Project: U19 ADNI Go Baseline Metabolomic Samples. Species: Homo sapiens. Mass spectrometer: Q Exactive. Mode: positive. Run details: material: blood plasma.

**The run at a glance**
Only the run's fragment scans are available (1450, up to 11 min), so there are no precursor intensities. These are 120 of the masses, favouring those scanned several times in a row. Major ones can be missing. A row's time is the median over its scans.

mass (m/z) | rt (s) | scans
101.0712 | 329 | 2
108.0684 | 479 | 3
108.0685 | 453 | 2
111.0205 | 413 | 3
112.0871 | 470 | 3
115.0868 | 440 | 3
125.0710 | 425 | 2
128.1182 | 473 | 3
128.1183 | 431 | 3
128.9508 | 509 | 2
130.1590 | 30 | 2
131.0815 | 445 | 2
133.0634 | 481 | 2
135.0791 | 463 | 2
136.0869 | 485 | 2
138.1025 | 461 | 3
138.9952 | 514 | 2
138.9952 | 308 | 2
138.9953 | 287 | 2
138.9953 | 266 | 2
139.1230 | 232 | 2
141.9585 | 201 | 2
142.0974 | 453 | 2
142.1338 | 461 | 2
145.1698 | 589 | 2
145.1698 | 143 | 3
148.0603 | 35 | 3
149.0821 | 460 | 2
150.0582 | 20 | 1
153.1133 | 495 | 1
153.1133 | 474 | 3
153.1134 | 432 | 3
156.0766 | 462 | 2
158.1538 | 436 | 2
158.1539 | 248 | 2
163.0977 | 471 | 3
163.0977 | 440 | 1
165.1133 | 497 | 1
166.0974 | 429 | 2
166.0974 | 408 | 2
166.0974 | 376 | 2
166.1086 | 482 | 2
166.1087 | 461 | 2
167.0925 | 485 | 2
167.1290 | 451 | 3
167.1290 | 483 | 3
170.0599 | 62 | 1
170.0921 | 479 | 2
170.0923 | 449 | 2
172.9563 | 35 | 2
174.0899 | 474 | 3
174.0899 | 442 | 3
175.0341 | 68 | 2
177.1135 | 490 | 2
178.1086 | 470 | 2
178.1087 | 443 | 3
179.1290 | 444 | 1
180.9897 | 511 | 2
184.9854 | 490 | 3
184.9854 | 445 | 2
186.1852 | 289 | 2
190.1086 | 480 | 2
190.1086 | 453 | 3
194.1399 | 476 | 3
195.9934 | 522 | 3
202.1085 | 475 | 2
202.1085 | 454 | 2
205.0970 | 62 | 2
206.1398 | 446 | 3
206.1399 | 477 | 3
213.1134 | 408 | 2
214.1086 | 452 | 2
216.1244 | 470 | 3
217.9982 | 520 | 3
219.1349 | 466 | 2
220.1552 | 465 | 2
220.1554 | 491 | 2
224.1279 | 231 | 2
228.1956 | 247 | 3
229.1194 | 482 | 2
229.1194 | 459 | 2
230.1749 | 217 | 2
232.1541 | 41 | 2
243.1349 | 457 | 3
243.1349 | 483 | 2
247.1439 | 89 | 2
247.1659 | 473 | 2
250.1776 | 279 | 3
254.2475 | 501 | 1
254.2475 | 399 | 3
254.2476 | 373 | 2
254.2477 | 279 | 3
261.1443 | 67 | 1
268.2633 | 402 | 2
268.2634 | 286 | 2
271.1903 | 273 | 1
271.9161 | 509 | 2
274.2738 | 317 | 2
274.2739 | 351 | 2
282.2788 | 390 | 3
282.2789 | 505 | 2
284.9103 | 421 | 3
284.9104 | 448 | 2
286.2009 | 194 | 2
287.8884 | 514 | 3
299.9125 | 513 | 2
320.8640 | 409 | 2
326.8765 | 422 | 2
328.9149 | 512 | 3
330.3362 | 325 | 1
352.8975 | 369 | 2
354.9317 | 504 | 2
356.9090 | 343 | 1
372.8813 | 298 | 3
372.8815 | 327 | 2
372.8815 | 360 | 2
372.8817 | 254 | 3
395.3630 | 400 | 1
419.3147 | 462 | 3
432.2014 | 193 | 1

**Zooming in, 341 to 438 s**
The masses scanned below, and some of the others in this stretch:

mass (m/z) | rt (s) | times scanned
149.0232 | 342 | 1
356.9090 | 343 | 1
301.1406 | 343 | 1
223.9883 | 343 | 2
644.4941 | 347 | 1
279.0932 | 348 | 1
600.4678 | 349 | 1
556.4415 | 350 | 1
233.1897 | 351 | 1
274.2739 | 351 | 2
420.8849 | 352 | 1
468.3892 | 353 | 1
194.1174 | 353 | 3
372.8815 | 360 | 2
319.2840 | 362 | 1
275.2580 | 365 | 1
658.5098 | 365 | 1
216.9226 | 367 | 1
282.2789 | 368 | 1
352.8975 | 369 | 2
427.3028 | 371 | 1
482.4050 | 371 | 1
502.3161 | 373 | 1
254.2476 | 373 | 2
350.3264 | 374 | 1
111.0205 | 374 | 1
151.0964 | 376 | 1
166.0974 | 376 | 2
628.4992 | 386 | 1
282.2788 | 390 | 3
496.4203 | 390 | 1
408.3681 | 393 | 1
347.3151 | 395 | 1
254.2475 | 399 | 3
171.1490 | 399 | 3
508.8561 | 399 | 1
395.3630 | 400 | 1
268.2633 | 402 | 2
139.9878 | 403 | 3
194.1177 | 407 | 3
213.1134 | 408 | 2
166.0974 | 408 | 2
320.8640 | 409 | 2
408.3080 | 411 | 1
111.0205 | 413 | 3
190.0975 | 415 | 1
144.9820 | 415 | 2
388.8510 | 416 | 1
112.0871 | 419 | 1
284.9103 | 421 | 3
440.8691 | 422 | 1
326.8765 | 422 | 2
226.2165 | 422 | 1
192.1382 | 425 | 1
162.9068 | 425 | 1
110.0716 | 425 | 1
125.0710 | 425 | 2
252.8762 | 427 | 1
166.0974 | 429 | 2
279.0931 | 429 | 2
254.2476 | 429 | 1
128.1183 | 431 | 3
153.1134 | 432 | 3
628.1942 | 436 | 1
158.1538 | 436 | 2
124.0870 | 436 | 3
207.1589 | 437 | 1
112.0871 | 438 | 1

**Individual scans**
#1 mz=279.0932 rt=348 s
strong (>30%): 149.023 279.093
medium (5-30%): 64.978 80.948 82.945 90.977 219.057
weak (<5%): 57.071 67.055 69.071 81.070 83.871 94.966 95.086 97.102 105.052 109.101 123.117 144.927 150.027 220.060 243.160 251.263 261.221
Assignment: Composition C18H16OP+; not identified further.

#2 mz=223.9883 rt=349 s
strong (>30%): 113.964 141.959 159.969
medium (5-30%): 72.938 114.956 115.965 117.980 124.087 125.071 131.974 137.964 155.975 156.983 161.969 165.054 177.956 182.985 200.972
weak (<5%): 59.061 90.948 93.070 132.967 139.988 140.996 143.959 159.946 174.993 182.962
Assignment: Reads as inorganic or metal-containing ion. (p = 0.80)

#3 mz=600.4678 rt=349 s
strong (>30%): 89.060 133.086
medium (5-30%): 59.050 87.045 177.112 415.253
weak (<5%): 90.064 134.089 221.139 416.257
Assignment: Likely Polidocanol, CCCCCCCCCCCCOCCOCCOCCOCCOCCOCCOCCOCCOCCO or a close isomer (C30H62O10, [M+NH4]+). (p = 0.83). Likely class: Organooxygen compounds.
Peaks: 415.253 C18H39O10+ loss of C12H27N; 177.112 C8H17O4+; 133.086 C6H13O3+; 89.060 C4H9O2+; 87.045 C4H7O2+; 59.050 C3H7O+

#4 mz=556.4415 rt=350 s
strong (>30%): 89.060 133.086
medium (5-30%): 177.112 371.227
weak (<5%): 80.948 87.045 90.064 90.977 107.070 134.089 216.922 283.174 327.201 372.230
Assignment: Likely Octaethylene glycol monododecyl ether, CCCCCCCCCCCCOCCOCCOCCOCCOCCOCCOCCOCCO or a close isomer (C28H58O9, [M+NH4]+). (p = 0.73). Likely class: Organooxygen compounds.
Peaks: 371.227 C16H35O9+ loss of C12H27N; 177.112 C8H17O4+; 133.086 C6H13O3+; 89.060 C4H9O2+

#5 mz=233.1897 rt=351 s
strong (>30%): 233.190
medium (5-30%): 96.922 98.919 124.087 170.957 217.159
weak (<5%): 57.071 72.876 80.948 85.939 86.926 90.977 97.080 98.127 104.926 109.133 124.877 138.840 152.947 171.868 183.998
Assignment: Tentative composition C16H25O+. Another ion of the same compound would help confirm this.

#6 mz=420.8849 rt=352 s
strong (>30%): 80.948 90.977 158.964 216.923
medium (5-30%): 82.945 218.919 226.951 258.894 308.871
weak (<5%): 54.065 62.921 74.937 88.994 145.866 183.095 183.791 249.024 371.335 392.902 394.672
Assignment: Reads as inorganic or metal-containing ion. (p = 0.80)

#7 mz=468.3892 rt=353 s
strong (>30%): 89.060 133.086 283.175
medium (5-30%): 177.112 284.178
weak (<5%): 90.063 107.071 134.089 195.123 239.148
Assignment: C24H54NO7+; most likely C24H50O7 as [M+NH4]+. No structure assigned. (p = 0.84). Likely class: Organooxygen compounds.
Structure candidates for C24H50O7 [M+NH4]+, most likely first: Hexaethylene glycol monododecyl ether, CCCCCCCCCCCCOCCOCCOCCOCCOCCOCCO (0.38); CCCCCCCCCCC(C)OCCOCCOCCOCCOCCOCCO (in silico) (0.05); something else (0.57)
Peaks: 283.175 C12H27O7+ loss of C12H27N; 195.123 C8H19O5+

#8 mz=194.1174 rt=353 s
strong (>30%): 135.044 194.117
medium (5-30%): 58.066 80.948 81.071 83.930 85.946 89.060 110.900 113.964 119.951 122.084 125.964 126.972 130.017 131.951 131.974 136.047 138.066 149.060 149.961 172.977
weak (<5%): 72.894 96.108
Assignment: Composition C11H16NO2+; not identified further. A better scan would help confirm this.

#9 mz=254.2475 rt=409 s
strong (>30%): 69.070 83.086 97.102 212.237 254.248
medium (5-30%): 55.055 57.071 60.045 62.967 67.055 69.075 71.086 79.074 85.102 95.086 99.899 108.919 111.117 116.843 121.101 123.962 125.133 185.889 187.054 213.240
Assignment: C16H32NO+; most likely C16H31NO as [M+H]+. No structure assigned. (p = 0.79).
Peaks: 254.248 C16H32NO+ precursor; 212.237 C14H30N+ loss of C2H2O; 125.133 C9H17+ loss of C7H15NO; 121.101 C9H13+; 111.117 C8H15+ loss of C8H17NO; 97.102 C7H13+ loss of C9H19NO; 95.086 C7H11+ loss of C9H21NO; 85.102 C6H13+ loss of C10H19NO; 83.086 C6H11+ loss of C10H21NO; 71.086 C5H11+ loss of C11H21NO; 69.070 C5H9+ loss of C11H23NO; 67.055 C5H7+ loss of C11H25NO; 60.045 C2H6NO+ loss of C14H26; 57.071 C4H9+ loss of C12H23NO; 55.055 C4H7+ loss of C12H25NO

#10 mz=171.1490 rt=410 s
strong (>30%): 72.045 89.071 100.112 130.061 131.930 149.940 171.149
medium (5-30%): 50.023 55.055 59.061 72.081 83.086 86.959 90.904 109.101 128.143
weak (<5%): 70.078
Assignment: C9H19N2O+; most likely C9H18N2O as [M+H]+. No structure assigned. (p = 0.86).
Structure candidates for C9H18N2O [M+H]+, most likely first: 3-Cyclohexyl-1,1-dimethylurea, CN(C)C(=O)NC1CCCCC1 (0.15); 2-amino-N-cyclohexylpropanamide, CC(N)C(=O)NC1CCCCC1 (0.04); something else (0.81)
Peaks: 171.149 C9H19N2O+ precursor; 128.143 C8H18N+ loss of HNCO; 109.101 C8H13+ loss of CH6N2O; 100.112 C6H14N+ loss of C3H5NO; 89.071 C3H9N2O+ loss of C6H10; 83.086 C6H11+ loss of C3H8N2O; 72.081 C4H10N+ loss of C5H9NO; 72.045 C3H6NO+ loss of C6H13N; 59.061 C2H7N2+ loss of C7H12O; 55.055 C4H7+ loss of C5H12N2O

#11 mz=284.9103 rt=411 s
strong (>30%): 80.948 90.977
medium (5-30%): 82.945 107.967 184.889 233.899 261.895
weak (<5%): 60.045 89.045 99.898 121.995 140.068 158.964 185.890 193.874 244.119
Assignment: Reads as inorganic or metal-containing ion. (p = 0.80)

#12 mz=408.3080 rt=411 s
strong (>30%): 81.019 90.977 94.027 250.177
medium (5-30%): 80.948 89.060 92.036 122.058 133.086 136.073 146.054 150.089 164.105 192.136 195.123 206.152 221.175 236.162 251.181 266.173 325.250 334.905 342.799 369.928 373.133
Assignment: Tentative composition C22H43NNaO4+. (p = 0.59).
Peaks: 266.173 C13H25NNaO3+ loss of C9H18O; 250.177 C13H25NNaO2+ loss of C9H18O2; 236.162 C12H23NNaO2+ loss of C10H20O2; 221.175 C11H25O4+ loss of C11H18NNa; 206.152 C11H21NNaO+; 192.136 C10H19NNaO+; 164.105 C8H15NNaO+; 150.089 C7H13NNaO+; 136.073 C6H11NNaO+; 122.058 C5H9NNaO+; 94.027 C3H5NNaO+

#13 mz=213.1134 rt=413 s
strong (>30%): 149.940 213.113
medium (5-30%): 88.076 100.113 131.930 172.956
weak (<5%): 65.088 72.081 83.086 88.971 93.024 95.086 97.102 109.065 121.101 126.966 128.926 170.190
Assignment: Reads as inorganic or metal-containing ion. A better scan would help confirm this. (p = 0.78)

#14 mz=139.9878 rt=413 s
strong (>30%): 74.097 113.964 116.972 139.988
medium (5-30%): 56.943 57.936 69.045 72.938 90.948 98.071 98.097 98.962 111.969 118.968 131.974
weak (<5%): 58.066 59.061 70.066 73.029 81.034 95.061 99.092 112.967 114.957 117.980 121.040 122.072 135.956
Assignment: Reads as inorganic or metal-containing ion. (p = 0.80)

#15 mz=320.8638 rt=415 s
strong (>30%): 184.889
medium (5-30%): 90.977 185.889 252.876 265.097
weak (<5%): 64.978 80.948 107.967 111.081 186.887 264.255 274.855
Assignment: Reads as inorganic or metal-containing ion. (p = 0.80)

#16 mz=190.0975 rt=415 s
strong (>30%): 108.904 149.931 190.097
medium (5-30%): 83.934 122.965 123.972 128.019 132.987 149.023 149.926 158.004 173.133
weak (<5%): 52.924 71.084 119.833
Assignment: Reads as inorganic or metal-containing ion. A better scan would help confirm this. (p = 0.78)

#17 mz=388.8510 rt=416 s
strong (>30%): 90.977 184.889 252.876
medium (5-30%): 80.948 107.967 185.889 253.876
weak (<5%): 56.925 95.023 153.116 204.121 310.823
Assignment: Reads as inorganic or metal-containing ion. (p = 0.80)

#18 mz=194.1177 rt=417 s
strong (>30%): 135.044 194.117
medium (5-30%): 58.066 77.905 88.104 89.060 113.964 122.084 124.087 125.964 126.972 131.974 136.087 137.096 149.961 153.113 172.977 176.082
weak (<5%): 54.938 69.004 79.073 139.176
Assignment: Composition C11H16NO2+; not identified further. A better scan would help confirm this.

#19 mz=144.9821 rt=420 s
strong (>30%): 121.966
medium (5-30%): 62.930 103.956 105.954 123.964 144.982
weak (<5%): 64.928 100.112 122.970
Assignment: Reads as inorganic or metal-containing ion. (p = 0.80)

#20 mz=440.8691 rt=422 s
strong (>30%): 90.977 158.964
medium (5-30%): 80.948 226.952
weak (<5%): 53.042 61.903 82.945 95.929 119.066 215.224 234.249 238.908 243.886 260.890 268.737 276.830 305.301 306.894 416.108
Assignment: Reads as inorganic or metal-containing ion. (p = 0.80)

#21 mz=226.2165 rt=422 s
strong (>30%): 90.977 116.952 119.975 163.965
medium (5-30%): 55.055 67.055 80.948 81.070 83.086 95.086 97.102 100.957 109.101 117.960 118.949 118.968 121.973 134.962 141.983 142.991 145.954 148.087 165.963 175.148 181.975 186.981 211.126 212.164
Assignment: Composition C14H28NO+; not identified further. A better scan would help confirm this. Much of the strong signal is not assigned to this ion.

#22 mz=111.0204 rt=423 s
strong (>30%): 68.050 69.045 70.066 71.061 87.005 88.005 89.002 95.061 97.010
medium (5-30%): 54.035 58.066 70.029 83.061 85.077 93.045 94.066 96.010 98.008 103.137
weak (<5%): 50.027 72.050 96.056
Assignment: No formula scored well. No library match.

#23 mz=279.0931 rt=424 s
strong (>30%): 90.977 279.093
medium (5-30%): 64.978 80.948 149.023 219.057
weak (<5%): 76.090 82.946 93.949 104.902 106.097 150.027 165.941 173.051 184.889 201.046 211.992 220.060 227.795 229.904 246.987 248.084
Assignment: Tentative composition C18H16OP+. A better scan would help confirm this.

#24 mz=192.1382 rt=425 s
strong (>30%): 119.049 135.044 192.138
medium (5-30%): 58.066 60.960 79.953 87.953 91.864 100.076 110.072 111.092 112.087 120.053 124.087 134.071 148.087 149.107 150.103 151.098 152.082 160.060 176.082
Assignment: Likely DEET, CCN(CC)C(=O)c1cccc(C)c1 (C12H17NO, [M+H]+). (p = 0.87). Likely class: Benzene and substituted derivatives.
Structure candidates for C12H17NO [M+H]+, most likely first: DEET, CCN(CC)C(=O)c1cccc(C)c1 (0.87); N,N-diethyl-4-methylbenzamide, CCN(CC)C(=O)c1ccc(C)cc1 (0.05); something else (0.08)
Peaks: 192.138 C12H18NO+ precursor; 119.049 C8H7O+ (*C(=O)c1cccc(C)c1); 100.076 C5H10NO+ (*C(=O)N(CC)CC); 58.066 C3H8N+ loss of C9H10O

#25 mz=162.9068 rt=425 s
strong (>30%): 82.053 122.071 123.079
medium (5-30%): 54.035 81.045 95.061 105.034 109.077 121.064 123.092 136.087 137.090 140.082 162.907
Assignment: No formula scored well. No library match.

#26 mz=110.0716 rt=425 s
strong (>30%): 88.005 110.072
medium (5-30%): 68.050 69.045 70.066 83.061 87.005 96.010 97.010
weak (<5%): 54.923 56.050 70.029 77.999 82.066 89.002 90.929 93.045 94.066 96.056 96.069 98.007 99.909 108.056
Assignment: Composition C5H8N3+; not identified further. A better scan would help confirm this.

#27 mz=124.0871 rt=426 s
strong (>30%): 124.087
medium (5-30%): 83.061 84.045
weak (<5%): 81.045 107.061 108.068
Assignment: C6H10N3+; most likely C6H9N3 as [M+H]+. No structure assigned.

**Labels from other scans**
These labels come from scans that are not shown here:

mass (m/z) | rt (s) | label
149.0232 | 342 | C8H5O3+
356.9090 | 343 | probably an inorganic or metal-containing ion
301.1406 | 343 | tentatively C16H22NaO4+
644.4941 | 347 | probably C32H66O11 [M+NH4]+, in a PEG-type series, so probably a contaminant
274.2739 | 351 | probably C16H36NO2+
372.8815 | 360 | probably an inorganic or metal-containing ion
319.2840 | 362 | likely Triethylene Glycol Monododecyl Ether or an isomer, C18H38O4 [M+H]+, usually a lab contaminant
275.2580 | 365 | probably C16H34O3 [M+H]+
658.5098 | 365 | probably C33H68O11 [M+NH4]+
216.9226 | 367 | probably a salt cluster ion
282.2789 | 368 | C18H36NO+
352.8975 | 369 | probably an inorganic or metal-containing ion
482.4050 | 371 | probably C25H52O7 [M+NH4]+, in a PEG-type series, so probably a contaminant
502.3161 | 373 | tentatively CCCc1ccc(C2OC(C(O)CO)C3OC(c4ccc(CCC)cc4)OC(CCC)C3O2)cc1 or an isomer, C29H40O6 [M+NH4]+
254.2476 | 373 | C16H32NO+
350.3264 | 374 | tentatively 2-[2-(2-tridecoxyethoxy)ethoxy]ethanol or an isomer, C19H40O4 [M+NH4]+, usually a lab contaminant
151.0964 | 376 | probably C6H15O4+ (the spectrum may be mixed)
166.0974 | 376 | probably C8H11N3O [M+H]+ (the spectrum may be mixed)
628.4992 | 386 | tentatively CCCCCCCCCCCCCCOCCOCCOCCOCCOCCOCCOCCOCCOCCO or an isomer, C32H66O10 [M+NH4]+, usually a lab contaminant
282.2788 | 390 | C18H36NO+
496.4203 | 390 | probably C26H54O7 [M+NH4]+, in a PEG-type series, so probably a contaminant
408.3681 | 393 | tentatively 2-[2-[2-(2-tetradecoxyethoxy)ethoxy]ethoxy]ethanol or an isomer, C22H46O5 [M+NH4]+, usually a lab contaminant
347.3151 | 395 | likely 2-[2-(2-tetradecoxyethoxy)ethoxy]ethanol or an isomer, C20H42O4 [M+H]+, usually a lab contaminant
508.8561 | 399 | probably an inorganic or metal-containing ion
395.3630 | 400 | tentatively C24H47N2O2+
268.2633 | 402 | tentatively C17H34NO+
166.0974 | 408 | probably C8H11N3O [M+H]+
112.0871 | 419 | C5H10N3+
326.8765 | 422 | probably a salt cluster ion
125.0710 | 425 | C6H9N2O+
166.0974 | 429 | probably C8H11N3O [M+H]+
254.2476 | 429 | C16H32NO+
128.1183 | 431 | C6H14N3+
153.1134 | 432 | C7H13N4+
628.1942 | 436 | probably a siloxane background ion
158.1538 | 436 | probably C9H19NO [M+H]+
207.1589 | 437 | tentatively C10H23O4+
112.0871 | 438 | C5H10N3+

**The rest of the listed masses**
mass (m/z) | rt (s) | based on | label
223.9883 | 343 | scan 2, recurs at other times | probably an inorganic or metal-containing ion (perhaps background, or a peak's tail)
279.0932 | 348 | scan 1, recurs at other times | probably C18H16OP+ (perhaps background, or a peak's tail)
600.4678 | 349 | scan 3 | likely Polidocanol or an isomer, C30H62O10 [M+NH4]+, usually a lab contaminant
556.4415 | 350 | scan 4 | likely Octaethylene glycol monododecyl ether or an isomer, C28H58O9 [M+NH4]+, usually a lab contaminant
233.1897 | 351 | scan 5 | tentatively C16H25O+
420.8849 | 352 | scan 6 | probably an inorganic or metal-containing ion
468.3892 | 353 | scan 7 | probably C24H50O7 [M+NH4]+, in a PEG-type series, so probably a contaminant
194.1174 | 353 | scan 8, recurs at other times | probably C11H16NO2+ (perhaps background, or a peak's tail)
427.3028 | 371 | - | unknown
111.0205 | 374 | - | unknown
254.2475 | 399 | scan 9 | probably C16H31NO [M+H]+
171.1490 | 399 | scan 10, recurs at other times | probably C9H18N2O [M+H]+ (perhaps background, or a peak's tail)
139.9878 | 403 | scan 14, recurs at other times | probably an inorganic or metal-containing ion (perhaps background, or a peak's tail)
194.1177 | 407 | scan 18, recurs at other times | probably C11H16NO2+ (perhaps background, or a peak's tail)
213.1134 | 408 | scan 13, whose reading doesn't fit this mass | unknown
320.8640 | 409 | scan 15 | probably an inorganic or metal-containing ion
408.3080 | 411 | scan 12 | tentatively C22H43NNaO4+
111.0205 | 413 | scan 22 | unknown
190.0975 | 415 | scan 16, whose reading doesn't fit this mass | unknown
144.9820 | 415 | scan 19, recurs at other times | probably an inorganic or metal-containing ion (perhaps background, or a peak's tail)
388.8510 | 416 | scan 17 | probably an inorganic or metal-containing ion
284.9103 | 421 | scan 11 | probably an inorganic or metal-containing ion
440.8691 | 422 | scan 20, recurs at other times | probably an inorganic or metal-containing ion (perhaps background, or a peak's tail)
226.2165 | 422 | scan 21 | probably C14H28NO+ (the spectrum may be mixed)
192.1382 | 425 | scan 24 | likely DEET, C12H17NO [M+H]+
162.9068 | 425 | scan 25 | unknown
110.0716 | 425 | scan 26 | probably C5H8N3+
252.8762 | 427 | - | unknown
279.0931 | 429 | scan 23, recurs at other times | tentatively C18H16OP+ (perhaps background, or a peak's tail)
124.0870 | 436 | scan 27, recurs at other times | probably C6H9N3 [M+H]+ (perhaps background, or a peak's tail)